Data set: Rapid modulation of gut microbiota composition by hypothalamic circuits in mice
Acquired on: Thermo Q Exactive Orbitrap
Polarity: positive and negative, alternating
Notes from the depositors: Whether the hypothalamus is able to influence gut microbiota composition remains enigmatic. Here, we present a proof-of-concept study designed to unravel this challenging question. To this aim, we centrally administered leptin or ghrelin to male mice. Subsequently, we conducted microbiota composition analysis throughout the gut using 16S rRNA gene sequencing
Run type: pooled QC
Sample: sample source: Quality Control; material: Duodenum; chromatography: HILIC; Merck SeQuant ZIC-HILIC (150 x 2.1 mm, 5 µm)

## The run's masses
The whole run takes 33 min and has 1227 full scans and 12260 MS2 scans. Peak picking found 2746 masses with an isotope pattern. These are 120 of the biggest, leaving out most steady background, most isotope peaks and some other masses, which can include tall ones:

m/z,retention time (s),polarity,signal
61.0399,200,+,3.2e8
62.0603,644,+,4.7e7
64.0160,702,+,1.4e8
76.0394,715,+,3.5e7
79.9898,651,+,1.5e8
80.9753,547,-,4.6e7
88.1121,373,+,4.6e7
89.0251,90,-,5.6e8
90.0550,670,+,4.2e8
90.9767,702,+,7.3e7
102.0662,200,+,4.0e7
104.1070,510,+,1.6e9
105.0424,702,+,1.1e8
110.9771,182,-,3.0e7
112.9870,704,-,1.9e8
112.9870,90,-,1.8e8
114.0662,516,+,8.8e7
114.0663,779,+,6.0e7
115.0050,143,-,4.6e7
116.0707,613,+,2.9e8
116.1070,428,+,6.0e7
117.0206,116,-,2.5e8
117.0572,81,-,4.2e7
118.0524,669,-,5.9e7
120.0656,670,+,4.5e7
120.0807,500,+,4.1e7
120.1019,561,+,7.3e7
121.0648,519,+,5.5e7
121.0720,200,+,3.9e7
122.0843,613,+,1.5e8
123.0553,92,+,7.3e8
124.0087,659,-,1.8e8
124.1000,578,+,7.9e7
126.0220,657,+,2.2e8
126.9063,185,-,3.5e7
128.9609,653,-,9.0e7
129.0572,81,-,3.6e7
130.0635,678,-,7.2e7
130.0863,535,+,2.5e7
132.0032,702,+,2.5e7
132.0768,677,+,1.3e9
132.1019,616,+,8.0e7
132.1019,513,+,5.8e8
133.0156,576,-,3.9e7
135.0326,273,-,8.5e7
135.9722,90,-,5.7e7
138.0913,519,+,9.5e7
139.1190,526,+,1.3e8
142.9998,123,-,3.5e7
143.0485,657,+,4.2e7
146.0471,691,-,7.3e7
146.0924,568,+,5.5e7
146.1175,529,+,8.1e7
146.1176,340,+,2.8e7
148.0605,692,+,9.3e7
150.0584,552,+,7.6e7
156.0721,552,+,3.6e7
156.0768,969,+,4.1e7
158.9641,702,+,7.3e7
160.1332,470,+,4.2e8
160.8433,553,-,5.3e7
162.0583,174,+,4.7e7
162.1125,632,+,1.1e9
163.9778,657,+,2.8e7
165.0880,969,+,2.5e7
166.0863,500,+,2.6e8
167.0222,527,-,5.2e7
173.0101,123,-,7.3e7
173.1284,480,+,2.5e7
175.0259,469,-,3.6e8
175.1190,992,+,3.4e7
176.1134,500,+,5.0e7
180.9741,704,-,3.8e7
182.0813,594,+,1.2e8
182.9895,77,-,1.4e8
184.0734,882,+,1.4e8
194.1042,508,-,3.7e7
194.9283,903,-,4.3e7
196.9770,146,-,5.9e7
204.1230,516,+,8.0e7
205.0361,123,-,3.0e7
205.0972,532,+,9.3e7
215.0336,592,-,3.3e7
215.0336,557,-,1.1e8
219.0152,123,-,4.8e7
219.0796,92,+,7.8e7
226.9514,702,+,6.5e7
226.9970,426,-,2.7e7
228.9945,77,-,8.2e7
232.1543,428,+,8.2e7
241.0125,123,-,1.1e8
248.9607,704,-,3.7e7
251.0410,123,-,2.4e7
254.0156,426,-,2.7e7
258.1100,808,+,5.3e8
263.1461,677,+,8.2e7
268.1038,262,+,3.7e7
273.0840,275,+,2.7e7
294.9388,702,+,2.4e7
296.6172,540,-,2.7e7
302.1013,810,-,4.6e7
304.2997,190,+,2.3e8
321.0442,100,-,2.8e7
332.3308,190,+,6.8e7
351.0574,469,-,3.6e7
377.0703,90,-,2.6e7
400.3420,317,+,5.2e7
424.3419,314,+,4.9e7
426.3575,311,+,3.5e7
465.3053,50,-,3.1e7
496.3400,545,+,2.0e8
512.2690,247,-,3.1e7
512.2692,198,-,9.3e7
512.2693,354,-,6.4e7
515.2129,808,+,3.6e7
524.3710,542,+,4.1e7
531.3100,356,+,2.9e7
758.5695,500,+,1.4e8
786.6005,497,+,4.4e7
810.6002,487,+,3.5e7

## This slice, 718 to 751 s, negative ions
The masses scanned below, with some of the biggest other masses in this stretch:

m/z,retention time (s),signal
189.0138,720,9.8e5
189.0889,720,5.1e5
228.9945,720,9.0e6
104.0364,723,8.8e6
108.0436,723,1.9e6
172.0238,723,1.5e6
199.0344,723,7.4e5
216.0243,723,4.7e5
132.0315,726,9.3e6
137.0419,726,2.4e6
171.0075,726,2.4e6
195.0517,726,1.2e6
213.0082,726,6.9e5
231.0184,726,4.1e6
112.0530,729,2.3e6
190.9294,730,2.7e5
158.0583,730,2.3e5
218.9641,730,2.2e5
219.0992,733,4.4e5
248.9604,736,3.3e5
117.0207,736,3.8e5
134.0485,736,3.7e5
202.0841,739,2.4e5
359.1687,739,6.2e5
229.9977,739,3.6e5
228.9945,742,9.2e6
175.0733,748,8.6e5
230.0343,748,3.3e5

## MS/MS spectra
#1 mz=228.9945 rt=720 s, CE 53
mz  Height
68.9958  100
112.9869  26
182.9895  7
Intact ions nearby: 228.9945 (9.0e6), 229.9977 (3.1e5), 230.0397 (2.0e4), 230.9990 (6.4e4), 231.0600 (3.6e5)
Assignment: Best ion formula, uncertain: C4H3F6O4-. (p = 0.84).
Peaks:
- m/z 68.9958 CF3-
- m/z 182.9895 C3HF6O2- loss of CH2O2

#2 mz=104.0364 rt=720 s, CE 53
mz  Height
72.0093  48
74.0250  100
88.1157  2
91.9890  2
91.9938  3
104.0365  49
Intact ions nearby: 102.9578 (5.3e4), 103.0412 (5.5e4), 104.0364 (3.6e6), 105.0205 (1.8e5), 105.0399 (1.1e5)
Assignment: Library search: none. No formula scored well. Precursor loses CH2O to 74.0250, CH4O to 72.0093. Small ions: 74.0250 C2H4NO2-, 72.0093 C2H2NO2-. Often a marker: 74.0250 (glycinate); isomers are possible.

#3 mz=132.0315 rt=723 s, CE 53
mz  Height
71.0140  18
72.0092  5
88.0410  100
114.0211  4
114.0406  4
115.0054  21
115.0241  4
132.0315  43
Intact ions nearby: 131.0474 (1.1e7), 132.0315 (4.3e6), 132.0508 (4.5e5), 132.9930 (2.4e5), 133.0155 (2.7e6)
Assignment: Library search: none. No formula scored well. Precursor loses NH3 to 115.0054, CO2 to 88.0410. Small ions: 71.0140 C3H3O2-.

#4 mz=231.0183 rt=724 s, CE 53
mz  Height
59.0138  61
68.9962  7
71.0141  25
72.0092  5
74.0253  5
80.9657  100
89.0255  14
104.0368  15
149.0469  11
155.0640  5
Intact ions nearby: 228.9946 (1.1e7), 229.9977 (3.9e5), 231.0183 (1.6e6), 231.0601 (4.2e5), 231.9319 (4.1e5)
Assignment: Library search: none. Tentative formulas, best first: C5H11O8S-, score 0.63. Top candidate: [M-H]- of C5H12O8S. Assuming C5H11O8S-: peaks explained: 80.9657 HO3S-, 71.0141 C3H3O2-, 59.0138 C2H3O2-.

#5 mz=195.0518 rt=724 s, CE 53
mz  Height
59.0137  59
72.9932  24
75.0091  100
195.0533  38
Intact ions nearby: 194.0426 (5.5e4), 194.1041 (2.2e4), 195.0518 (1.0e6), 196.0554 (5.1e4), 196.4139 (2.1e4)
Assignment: Ion formula C6H11O7-; adduct and structure open. (p = 0.92).
Peaks:
- m/z 59.0137 C2H3O2-
- m/z 72.9932 C2HO3-
- m/z 75.0091 C2H3O3-
- m/z 195.0533 C6H11O7- precursor

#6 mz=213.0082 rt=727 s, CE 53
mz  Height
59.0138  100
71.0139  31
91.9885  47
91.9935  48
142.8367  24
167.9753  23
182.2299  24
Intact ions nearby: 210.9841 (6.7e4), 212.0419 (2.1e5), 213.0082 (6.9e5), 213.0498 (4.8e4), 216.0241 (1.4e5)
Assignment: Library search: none. No formula scored well. Small ions: 71.0139 C3H3O2-, 59.0138 C2H3O2-.

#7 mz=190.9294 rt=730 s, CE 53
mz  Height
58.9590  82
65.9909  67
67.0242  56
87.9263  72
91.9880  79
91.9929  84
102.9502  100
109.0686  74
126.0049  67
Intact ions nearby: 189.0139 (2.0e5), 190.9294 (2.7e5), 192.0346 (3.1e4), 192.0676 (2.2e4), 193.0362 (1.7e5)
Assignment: Likely inorganic or metal-containing ion. This scan alone may not settle the call. (p = 0.78)

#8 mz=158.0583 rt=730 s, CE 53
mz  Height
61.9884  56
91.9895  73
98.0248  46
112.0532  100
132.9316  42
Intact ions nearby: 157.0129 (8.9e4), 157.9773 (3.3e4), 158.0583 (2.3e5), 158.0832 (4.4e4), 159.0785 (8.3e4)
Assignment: Best ion formula, uncertain: C3H13NO4P-. This scan alone may not settle the call.

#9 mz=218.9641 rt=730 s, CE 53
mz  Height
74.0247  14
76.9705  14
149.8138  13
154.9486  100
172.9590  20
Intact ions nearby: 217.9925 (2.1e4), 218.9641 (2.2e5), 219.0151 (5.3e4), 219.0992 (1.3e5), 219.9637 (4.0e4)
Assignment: Best ion formula, uncertain: C3H7O7S2-. (p = 0.79).
Peaks:
- m/z 76.9705 CHO2S-
- m/z 154.9486 C2H3O4S2- loss of CH2O2 + H2O
- m/z 172.9590 C2H5O5S2- loss of CH2O2

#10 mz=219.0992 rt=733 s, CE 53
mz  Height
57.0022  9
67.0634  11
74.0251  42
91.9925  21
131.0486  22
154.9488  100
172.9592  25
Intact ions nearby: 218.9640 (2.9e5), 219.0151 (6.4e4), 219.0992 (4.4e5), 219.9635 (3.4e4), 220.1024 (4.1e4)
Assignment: Best ion formula, uncertain: C8H15N2O5-. This scan alone may not settle the call. Some main peaks are unassigned, so the spectrum may be mixed.

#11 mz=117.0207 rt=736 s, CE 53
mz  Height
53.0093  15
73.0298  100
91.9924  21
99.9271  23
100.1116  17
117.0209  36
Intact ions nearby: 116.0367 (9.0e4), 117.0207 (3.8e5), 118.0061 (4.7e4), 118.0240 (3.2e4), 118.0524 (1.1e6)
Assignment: Ion formula C5HN4-; adduct and structure open. This ion alone may not settle the call.

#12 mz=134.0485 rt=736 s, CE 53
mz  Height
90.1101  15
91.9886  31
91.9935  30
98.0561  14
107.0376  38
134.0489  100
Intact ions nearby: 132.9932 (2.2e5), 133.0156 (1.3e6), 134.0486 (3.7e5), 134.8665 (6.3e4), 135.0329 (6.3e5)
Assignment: Best ion formula, uncertain: C3H9N3OP-. Possibly formed in the source.

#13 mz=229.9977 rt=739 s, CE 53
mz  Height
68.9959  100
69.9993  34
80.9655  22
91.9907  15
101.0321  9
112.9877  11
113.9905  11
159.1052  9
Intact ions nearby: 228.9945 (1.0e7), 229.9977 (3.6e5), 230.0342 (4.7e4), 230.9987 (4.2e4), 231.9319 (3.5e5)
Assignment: Best ion formula, uncertain: C4H3F6O4-. What was isolated is the M+1 isotope of that ion. (p = 0.78)

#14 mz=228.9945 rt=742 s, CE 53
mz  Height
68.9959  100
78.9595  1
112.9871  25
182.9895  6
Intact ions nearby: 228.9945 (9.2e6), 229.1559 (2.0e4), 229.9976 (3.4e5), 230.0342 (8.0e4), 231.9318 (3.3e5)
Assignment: Best ion formula, uncertain: C4H3F6O4-. (p = 0.84).
Peaks:
- m/z 68.9959 CF3-
- m/z 182.9895 C3HF6O2- loss of CH2O2

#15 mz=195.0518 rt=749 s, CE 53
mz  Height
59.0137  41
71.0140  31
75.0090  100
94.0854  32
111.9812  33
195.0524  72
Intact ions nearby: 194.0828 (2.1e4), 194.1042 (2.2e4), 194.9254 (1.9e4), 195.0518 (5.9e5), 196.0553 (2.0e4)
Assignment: Best ion formula, uncertain: C6H11O7-. This scan alone may not settle the call. (p = 0.84).
Peaks:
- m/z 59.0137 C2H3O2-
- m/z 71.0140 C3H3O2-
- m/z 75.0090 C2H3O3-
- m/z 111.9812 C4O4-•
- m/z 195.0524 C6H11O7- precursor

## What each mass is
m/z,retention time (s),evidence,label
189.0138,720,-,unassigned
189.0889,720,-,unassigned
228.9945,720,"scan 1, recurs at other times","tentatively C4H3F6O4- (perhaps background, or a peak's tail)"
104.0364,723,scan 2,unassigned
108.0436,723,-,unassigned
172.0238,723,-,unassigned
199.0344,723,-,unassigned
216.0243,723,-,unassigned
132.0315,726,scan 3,unassigned
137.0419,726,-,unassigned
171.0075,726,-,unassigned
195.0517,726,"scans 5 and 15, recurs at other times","C6H11O7- (perhaps background, or a peak's tail)"
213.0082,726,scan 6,unassigned
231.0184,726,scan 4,unassigned
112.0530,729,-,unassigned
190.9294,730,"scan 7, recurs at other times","probably an inorganic or metal-containing ion (perhaps background, or a peak's tail)"
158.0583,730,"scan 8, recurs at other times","tentatively C3H13NO4P- (perhaps background, or a peak's tail)"
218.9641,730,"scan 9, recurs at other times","tentatively C3H7O7S2- (perhaps background, or a peak's tail)"
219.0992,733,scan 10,tentatively C8H15N2O5- (the spectrum may be mixed)
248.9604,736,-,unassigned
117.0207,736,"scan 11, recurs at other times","probably C5HN4- (perhaps background, or a peak's tail)"
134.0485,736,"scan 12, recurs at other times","tentatively C3H9N3OP- (perhaps background, or a peak's tail)"
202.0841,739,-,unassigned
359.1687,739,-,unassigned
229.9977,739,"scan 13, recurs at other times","perhaps an isotope peak of C4H3F6O4- (perhaps background, or a peak's tail)"
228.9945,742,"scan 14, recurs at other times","tentatively C4H3F6O4- (perhaps background, or a peak's tail)"
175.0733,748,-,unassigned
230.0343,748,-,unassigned